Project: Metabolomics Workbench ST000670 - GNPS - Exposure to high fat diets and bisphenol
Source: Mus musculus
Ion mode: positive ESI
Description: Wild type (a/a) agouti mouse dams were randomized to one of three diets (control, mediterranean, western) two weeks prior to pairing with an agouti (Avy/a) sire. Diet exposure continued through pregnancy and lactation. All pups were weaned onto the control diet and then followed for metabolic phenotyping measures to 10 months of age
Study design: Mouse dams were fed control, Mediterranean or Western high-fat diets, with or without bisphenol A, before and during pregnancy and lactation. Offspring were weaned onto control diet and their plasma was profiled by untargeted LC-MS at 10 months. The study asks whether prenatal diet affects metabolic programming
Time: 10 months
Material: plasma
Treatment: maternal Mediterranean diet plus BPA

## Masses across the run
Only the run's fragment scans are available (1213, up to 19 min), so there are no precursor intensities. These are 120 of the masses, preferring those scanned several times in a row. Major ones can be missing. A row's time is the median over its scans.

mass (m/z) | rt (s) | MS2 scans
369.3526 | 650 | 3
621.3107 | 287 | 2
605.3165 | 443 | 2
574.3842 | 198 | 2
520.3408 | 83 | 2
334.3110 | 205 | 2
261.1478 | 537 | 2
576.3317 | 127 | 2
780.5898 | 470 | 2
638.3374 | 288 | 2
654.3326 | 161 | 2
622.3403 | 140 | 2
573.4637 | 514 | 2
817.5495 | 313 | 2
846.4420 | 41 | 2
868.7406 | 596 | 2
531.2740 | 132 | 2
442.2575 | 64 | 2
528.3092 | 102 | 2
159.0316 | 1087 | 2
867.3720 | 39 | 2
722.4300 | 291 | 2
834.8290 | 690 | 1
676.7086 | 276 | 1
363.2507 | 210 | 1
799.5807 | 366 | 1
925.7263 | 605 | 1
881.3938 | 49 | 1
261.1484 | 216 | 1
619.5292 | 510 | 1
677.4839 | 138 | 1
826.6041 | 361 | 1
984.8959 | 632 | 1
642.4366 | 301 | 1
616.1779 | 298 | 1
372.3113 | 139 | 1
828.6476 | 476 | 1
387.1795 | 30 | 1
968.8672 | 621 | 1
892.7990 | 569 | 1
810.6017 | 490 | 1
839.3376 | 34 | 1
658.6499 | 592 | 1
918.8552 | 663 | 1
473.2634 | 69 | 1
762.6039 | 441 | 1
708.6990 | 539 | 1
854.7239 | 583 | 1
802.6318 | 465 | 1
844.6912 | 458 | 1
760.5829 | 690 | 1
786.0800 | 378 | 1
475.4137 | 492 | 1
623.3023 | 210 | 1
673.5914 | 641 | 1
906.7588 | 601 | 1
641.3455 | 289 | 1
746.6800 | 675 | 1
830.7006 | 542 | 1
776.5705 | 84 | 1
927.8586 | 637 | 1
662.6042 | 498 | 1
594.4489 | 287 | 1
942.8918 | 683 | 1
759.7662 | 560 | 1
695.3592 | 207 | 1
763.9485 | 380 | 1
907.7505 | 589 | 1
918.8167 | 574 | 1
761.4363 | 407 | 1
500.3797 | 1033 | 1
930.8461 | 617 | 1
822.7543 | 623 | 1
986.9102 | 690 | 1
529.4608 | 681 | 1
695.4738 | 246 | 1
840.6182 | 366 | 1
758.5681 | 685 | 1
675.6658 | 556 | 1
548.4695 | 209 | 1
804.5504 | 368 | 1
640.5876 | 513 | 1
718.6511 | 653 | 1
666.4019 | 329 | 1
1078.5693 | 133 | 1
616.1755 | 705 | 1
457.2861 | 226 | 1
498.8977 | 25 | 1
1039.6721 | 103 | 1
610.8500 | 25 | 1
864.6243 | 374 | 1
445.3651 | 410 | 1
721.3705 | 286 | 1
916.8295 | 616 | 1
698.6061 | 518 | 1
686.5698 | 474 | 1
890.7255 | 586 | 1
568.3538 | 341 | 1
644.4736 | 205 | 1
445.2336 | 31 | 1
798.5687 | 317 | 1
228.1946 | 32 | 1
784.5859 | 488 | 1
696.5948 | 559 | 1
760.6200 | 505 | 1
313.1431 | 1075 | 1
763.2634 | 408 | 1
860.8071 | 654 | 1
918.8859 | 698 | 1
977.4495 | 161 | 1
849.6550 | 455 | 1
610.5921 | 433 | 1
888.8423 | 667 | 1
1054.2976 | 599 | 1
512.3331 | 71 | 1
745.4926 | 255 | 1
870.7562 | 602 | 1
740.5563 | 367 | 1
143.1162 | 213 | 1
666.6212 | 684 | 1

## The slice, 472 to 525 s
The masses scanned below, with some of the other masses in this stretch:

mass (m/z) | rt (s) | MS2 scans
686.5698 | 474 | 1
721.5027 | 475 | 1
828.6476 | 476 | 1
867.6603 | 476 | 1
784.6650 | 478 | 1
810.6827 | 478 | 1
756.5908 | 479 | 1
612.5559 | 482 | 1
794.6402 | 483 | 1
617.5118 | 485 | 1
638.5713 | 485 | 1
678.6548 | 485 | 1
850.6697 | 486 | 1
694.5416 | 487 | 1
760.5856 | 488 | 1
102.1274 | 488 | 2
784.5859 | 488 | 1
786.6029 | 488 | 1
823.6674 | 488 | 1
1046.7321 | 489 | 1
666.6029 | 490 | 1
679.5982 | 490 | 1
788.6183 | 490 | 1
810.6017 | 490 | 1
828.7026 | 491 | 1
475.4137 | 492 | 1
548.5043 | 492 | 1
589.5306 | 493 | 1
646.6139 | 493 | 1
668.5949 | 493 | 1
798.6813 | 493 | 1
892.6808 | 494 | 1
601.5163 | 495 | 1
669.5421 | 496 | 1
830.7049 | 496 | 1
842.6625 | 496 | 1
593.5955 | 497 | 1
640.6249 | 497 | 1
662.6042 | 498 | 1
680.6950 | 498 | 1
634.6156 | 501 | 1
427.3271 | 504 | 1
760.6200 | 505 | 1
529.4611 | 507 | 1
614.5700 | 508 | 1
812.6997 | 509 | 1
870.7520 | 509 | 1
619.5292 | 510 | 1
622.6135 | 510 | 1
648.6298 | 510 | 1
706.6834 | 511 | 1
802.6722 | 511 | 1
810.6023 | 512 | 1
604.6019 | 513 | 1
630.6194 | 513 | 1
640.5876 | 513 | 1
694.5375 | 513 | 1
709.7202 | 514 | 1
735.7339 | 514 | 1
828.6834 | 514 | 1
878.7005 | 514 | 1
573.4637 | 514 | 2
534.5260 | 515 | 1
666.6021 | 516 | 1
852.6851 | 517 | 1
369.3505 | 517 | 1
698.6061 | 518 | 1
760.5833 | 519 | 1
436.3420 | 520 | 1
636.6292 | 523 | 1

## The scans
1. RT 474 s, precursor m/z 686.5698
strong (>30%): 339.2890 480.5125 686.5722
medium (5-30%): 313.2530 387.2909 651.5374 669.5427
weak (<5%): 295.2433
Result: Tentative composition C43H76NO5+. A better scan would help confirm this. (p = 0.79).
Peak assignments: 686.5722 = C43H76NO5+ precursor | 669.5427 = C43H73O5+ | 651.5374 = C43H71O4+ | 480.5125 = C32H66NO+ | 387.2909 = C25H39O3+ | 339.2890 = C21H39O3+ | 313.2530 = C22H33O+ | 295.2433 = C22H31+

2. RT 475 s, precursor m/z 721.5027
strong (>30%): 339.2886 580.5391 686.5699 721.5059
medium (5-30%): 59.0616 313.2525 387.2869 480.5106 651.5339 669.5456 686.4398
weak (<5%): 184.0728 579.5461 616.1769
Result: Tentative composition C38H74O10P+.
Peak assignments: 721.5059 = C38H74O10P+ precursor | 387.2869 = C25H39O3+ | 339.2886 = C21H39O3+ | 313.2525 = C22H33O+

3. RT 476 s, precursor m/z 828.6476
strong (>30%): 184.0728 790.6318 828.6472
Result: Tentative composition C47H91NO8P+.
Peak assignments: 828.6472 = C47H91NO8P+ precursor | 790.6318 = C44H89NO8P+ | 184.0728 = C5H15NO4P+

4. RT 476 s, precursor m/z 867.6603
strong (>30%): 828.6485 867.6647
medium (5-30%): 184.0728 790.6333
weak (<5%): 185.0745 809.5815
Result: Tentative composition C49H92N2O8P+.
Peak assignments: 867.6647 = C49H92N2O8P+ precursor | 828.6485 = C47H91NO8P+ | 790.6333 = C44H89NO8P+ | 184.0728 = C5H15NO4P+

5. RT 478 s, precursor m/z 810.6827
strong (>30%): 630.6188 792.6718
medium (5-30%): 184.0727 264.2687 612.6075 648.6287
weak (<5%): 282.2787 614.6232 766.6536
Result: A weak lead: HexCer 42:2;O2, C48H91NO8, [M+H]+. (p = 0.55).
Peak assignments: 792.6718 = C48H90NO7+ | 648.6287 = C42H82NO3+ | 630.6188 = C42H80NO2+ | 612.6075 = C42H78NO+ | 264.2687 = C18H34N+

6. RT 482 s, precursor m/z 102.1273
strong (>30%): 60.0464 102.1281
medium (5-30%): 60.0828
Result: Tentative composition C6H16N+.

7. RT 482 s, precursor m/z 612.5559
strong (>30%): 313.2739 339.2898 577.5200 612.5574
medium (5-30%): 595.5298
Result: Level 3: DG 16:0_18:1 | C37H70O5 | [M+NH4]+.
Peak assignments: 612.5574 = C37H74NO5+ precursor | 595.5298 = C37H71O5+ | 577.5200 = C37H69O4+ | 339.2898 = C21H39O3+ | 313.2739 = C19H37O3+

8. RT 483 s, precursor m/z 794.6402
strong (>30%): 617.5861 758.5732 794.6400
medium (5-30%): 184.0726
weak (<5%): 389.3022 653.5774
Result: Tentative composition C45H90NNaO6P+. This ion alone may not settle the call. (p = 0.74)

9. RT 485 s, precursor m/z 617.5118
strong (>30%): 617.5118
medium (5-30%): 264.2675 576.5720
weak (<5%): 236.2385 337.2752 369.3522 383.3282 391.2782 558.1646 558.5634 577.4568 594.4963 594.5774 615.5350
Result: Appears at about the same time as scan 7, and together they fit one molecule, C37H70O5, as [M+NH4]+ there and [M+Na]+ here. The ion is then C37H70NaO5+.

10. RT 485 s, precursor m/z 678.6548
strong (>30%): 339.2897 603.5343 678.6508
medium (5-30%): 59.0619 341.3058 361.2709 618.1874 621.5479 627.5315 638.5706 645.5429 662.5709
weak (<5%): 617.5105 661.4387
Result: Likely inorganic or metal-containing ion. A better scan would help confirm this. (p = 0.66)

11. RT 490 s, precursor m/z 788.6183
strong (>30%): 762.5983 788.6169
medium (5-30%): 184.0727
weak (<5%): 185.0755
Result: C44H87NO8P+; most likely C44H86NO8P as [M+H]+. No structure assigned. (p = 0.90). Class: Glycerophospholipids.
Peak assignments: 788.6169 = C44H87NO8P+ precursor | 762.5983 = C42H85NO8P+ | 184.0727 = C5H15NO4P+

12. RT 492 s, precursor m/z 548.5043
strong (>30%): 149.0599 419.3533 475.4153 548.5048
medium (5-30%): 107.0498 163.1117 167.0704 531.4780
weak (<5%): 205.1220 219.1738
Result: Ion formula C35H66NO3+; adduct and structure open. (p = 1.00). Class: Fatty Acyls.
Peak assignments: 548.5048 = C35H66NO3+ precursor | 531.4780 = C35H63O3+ | 475.4153 = C31H55O3+ | 419.3533 = C27H47O3+ | 167.0704 = C9H11O3+ | 163.1117 = C11H15O+ | 149.0599 = C9H9O2+ | 107.0498 = C7H7O+

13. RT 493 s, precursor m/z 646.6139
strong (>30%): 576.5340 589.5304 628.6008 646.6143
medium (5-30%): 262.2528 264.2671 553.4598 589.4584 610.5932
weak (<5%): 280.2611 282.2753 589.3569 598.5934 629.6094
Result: A weak lead: Cer 42:3;O2, C42H79NO3, [M+H]+. (p = 0.54).
Peak assignments: 646.6143 = C42H80NO3+ precursor | 628.6008 = C42H78NO2+ | 610.5932 = C42H76NO+ | 576.5340 = C37H70NO3+ | 264.2671 = C18H34N+ | 262.2528 = C18H32N+

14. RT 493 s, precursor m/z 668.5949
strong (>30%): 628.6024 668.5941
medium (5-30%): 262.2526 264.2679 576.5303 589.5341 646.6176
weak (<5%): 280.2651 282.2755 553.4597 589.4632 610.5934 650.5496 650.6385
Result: Appears at about the same time as scan 13, and together they fit one molecule, C42H79NO3, as [M+H]+ there and [M+Na]+ here. That would make the ion C42H79NNaO3+.
Peak assignments: 668.5941 = C42H79NNaO3+ precursor | 576.5303 = C35H71NNaO3+ | 553.4597 = C35H62NaO3+ | 280.2651 = C18H34NO+ | 262.2526 = C18H32N+

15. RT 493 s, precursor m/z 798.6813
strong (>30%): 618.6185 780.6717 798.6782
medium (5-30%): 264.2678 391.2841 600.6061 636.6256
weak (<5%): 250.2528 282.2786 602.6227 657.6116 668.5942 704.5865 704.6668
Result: Ion formula C47H92NO8+; adduct and structure open. (p = 1.00). Class: Sphingolipids.
Peak assignments: 798.6782 = C47H92NO8+ precursor | 780.6717 = C47H90NO7+ | 636.6256 = C41H82NO3+ | 618.6185 = C41H80NO2+ | 600.6061 = C41H78NO+ | 391.2841 = C24H39O4+ | 264.2678 = C18H34N+

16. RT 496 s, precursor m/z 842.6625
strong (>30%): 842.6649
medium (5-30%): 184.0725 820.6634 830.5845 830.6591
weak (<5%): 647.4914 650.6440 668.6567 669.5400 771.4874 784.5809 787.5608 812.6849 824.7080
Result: Level 3: PC 40:2 | C48H92NO8P | [M+H]+.
Peak assignments: 842.6649 = C48H93NO8P+ precursor | 784.5809 = C44H83NO8P+ | 669.5400 = C36H78O8P+ | 668.6567 = C42H86NO4+ | 650.6440 = C42H84NO3+ | 184.0725 = C5H15NO4P+

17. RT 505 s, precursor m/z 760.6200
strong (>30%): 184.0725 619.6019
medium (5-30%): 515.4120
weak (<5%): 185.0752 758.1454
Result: Ion formula C43H87NO7P+; adduct and structure open. (p = 0.94). Class: Glycerophospholipids.
Peak assignments: 619.6019 = C41H79O3+ | 184.0725 = C5H15NO4P+

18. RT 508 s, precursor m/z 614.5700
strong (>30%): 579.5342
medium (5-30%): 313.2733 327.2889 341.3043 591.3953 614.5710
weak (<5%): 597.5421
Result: Fragments are those of a diacylglycerol. Mass fits DG 34:0, C37H72O5, as [M+NH4]+. Only the total of carbons and double bonds is known.
Peak assignments: 614.5710 = C37H76NO5+ precursor | 579.5342 = C37H71O4+ | 341.3043 = C21H41O3+ | 327.2889 = C20H39O3+ | 313.2733 = C19H37O3+

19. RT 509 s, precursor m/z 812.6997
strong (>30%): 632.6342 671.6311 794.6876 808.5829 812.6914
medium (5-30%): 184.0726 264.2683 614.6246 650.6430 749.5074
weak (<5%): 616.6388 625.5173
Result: C48H94NO8+; most likely C48H93NO8 as [M+H]+. No structure assigned. (p = 0.98). Class: Sphingolipids.
Peak assignments: 812.6914 = C48H94NO8+ precursor | 794.6876 = C48H92NO7+ | 671.6311 = C45H83O3+ | 650.6430 = C42H84NO3+ | 632.6342 = C42H82NO2+ | 614.6246 = C42H80NO+ | 264.2683 = C18H34N+

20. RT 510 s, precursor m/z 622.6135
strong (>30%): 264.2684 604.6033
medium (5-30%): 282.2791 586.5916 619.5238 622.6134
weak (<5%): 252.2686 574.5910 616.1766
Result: Level 3: Cer 18:1;O2/22:0 | C40H79NO3 | [M+H]+.
Peak assignments: 622.6134 = C40H80NO3+ precursor | 604.6033 = C40H78NO2+ | 586.5916 = C40H76NO+ | 282.2791 = C18H36NO+ | 264.2684 = C18H34N+

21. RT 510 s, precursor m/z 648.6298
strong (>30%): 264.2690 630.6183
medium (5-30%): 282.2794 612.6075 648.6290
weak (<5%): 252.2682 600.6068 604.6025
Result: [M+H]+ of Cer 18:1;O2/24:1, C42H81NO3 (rule-based lipid annotation).
Peak assignments: 648.6290 = C42H82NO3+ precursor | 630.6183 = C42H80NO2+ | 612.6075 = C42H78NO+ | 282.2794 = C18H36NO+ | 264.2690 = C18H34N+

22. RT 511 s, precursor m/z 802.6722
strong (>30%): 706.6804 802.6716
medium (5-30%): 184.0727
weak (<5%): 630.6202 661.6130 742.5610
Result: Level 3: PC O-38:1 | C46H92NO7P | [M+H]+.
Peak assignments: 802.6716 = C46H93NO7P+ precursor | 630.6202 = C42H80NO2+ | 184.0727 = C5H15NO4P+

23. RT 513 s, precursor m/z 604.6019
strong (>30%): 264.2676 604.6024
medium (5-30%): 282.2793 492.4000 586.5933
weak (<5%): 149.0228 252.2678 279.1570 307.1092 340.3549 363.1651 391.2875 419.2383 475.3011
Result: Comes out with scan 20, and the two masses fit one molecule, C40H79NO3, as [M+H]+ there and [M+H-H2O]+ here. That would make the ion C40H78NO2+.
Peak assignments: 604.6024 = C40H78NO2+ precursor | 586.5933 = C40H76NO+ | 282.2793 = C18H36NO+ | 264.2676 = C18H34N+ | 252.2678 = C17H34N+

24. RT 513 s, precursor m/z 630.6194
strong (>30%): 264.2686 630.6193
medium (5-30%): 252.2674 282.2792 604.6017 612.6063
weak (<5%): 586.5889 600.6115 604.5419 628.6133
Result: Comes out with scan 21, and the two masses fit one molecule, C42H81NO3, as [M+H]+ there and [M+H-H2O]+ here. That would make the ion C42H80NO2+.
Peak assignments: 630.6193 = C42H80NO2+ precursor | 612.6063 = C42H78NO+ | 604.6017 = C40H78NO2+ | 586.5889 = C40H76NO+ | 282.2792 = C18H36NO+ | 264.2686 = C18H34N+ | 252.2674 = C17H34N+

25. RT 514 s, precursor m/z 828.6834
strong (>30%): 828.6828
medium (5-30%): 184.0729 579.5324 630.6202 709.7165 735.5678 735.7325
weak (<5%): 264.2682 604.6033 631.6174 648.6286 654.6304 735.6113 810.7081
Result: Level 3: PC O-40:2 | C48H94NO7P | [M+H]+.
Peak assignments: 828.6828 = C48H95NO7P+ precursor | 648.6286 = C42H82NO3+ | 630.6202 = C42H80NO2+ | 604.6033 = C40H78NO2+ | 579.5324 = C37H71O4+ | 264.2682 = C18H34N+ | 184.0729 = C5H15NO4P+

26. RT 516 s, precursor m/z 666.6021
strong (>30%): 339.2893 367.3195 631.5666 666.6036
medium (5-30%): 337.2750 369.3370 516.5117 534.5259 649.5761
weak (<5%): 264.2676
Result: Fragments are those of a diacylglycerol. Mass fits DG 18:1_20:1, C41H76O5, as [M+NH4]+.
Peak assignments: 666.6036 = C41H80NO5+ precursor | 649.5761 = C41H77O5+ | 631.5666 = C41H75O4+ | 534.5259 = C35H68NO2+ | 516.5117 = C35H66NO+ | 369.3370 = C23H45O3+ | 367.3195 = C23H43O3+ | 339.2893 = C21H39O3+ | 337.2750 = C21H37O3+

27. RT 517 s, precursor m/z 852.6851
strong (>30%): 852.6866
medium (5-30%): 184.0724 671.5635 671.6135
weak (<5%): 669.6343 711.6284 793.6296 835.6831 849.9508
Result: Level 3: PC O-42:4 | C50H94NO7P | [M+H]+.
Peak assignments: 852.6866 = C50H95NO7P+ precursor | 793.6296 = C47H88NO6P+• | 711.6284 = C47H83O4+ | 184.0724 = C5H15NO4P+

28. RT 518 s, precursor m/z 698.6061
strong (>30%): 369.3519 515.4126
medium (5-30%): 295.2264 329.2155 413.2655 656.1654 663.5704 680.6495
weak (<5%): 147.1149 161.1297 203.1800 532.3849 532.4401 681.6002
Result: C45H80NO4+; most likely C45H76O4 as [M+NH4]+. No structure assigned. (p = 0.91). Class: Steroids and steroid derivatives.
Peak assignments: 663.5704 = C45H75O3+ | 515.4126 = C33H55O4+ | 369.3519 = C27H45+ | 295.2264 = C18H31O3+

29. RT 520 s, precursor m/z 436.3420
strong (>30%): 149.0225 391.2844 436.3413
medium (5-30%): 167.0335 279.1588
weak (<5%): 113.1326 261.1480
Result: C26H46NO4+; most likely C26H42O4 as [M+NH4]+. No structure assigned. (p = 0.94). Class: Benzene and substituted derivatives.
Peak assignments: 436.3413 = C26H46NO4+ precursor | 391.2844 = C24H39O4+ | 279.1588 = C16H23O4+ | 167.0335 = C8H7O4+ | 149.0225 = C8H5O3+

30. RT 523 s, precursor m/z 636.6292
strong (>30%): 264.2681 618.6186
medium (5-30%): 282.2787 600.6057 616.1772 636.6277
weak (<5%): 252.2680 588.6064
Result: Level 3: Cer 18:1;O2/23:0 | C41H81NO3 | [M+H]+.
Peak assignments: 636.6277 = C41H82NO3+ precursor | 618.6186 = C41H80NO2+ | 600.6057 = C41H78NO+ | 282.2787 = C18H36NO+ | 264.2681 = C18H34N+

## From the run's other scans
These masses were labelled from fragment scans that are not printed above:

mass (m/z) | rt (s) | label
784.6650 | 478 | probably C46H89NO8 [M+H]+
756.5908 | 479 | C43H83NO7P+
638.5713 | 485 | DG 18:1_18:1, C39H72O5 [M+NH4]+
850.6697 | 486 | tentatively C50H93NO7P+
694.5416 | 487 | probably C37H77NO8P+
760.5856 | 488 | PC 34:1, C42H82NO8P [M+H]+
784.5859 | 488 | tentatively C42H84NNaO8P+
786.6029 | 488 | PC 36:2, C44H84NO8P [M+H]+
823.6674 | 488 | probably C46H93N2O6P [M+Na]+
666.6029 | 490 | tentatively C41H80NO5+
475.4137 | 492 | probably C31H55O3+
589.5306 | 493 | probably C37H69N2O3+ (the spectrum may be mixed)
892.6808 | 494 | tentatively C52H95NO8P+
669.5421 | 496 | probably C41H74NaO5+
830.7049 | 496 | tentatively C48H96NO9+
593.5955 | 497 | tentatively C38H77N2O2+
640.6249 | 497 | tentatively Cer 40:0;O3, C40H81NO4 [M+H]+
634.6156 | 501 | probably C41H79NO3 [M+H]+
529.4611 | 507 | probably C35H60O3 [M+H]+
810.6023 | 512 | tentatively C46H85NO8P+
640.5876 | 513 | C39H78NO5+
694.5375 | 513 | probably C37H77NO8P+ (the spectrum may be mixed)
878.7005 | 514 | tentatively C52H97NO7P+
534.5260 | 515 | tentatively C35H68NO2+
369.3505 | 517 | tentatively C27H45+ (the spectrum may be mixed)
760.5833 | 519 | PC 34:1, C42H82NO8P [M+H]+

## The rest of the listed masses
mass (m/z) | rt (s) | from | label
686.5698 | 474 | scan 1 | tentatively C43H76NO5+
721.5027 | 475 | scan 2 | tentatively C38H74O10P+
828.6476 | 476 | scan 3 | tentatively C47H91NO8P+
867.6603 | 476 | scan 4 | tentatively C49H92N2O8P+
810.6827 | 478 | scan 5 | tentatively HexCer 42:2;O2, C48H91NO8 [M+H]+
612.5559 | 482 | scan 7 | DG 16:0_18:1, C37H70O5 [M+NH4]+
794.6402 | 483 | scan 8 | tentatively C45H90NNaO6P+
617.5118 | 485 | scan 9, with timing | probably [M+Na]+ of the molecule that gives 612.5559 (DG 16:0_18:1)
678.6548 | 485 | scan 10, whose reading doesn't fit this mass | unassigned
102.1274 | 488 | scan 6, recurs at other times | tentatively C6H16N+ (perhaps background, or a peak's tail)
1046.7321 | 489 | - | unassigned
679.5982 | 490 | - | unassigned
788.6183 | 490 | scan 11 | probably C44H86NO8P [M+H]+
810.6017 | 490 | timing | probably [M+Na]+ of the molecule that gives 788.6183 (C44H86NO8P)
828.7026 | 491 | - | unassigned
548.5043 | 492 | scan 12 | C35H66NO3+
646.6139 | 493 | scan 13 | tentatively Cer 42:3;O2, C42H79NO3 [M+H]+
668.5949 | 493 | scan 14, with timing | probably [M+Na]+ of the molecule that gives 646.6139 (tentatively Cer 42:3;O2)
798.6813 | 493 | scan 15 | C47H92NO8+
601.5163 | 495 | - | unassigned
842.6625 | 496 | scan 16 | PC 40:2, C48H92NO8P [M+H]+
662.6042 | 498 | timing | probably [M+Na]+ of the molecule that gives 640.6249 (tentatively Cer 40:0;O3)
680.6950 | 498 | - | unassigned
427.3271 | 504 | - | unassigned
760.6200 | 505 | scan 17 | C43H87NO7P+
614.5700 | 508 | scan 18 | DG 34:0, C37H72O5 [M+NH4]+
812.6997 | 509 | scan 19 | probably C48H93NO8 [M+H]+
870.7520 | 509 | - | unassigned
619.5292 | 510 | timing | probably [M+Na]+ of the molecule that gives 614.5700 (DG 34:0)
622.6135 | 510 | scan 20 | Cer 18:1;O2/22:0, C40H79NO3 [M+H]+
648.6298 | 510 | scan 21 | Cer 18:1;O2/24:1, C42H81NO3 [M+H]+
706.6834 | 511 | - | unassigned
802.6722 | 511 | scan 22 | PC O-38:1, C46H92NO7P [M+H]+
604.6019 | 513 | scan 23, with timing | probably [M+H-H2O]+ of the molecule that gives 622.6135 (Cer 18:1;O2/22:0)
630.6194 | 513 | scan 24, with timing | probably [M+H-H2O]+ of the molecule that gives 648.6298 (Cer 18:1;O2/24:1)
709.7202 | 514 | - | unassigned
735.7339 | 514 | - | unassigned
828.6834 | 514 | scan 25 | PC O-40:2, C48H94NO7P [M+H]+
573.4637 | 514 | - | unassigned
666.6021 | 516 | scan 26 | DG 18:1_20:1, C41H76O5 [M+NH4]+
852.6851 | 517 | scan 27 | PC O-42:4, C50H94NO7P [M+H]+
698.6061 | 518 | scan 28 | probably C45H76O4 [M+NH4]+
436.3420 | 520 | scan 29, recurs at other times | probably C26H42O4 [M+NH4]+ (perhaps background, or a peak's tail)
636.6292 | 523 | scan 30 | Cer 18:1;O2/23:0, C41H81NO3 [M+H]+

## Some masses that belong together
- At 482 s, 2 masses probably come from one molecule, DG 16:0_18:1 (C37H70O5): 612.5559 [M+NH4]+ and 617.5118 [M+Na]+.
- At 490 s, 2 masses probably come from one molecule, C44H86NO8P: 788.6183 [M+H]+ and 810.6017 [M+Na]+.
- At 493 s, 2 masses probably come from one molecule, tentatively Cer 42:3;O2 (C42H79NO3): 646.6139 [M+H]+ and 668.5949 [M+Na]+.
- At 497 s, 2 masses probably come from one molecule, tentatively Cer 40:0;O3 (C40H81NO4): 640.6249 [M+H]+ and 662.6042 [M+Na]+.
- At 508 s, 2 masses probably come from one molecule, DG 34:0 (C37H72O5): 614.5700 [M+NH4]+ and 619.5292 [M+Na]+.
- At 510 s, 2 masses probably come from one molecule, Cer 18:1;O2/22:0 (C40H79NO3): 622.6135 [M+H]+ and 604.6019 [M+H-H2O]+.
- At 510 s, 2 masses probably come from one molecule, Cer 18:1;O2/24:1 (C42H81NO3): 648.6298 [M+H]+ and 630.6194 [M+H-H2O]+.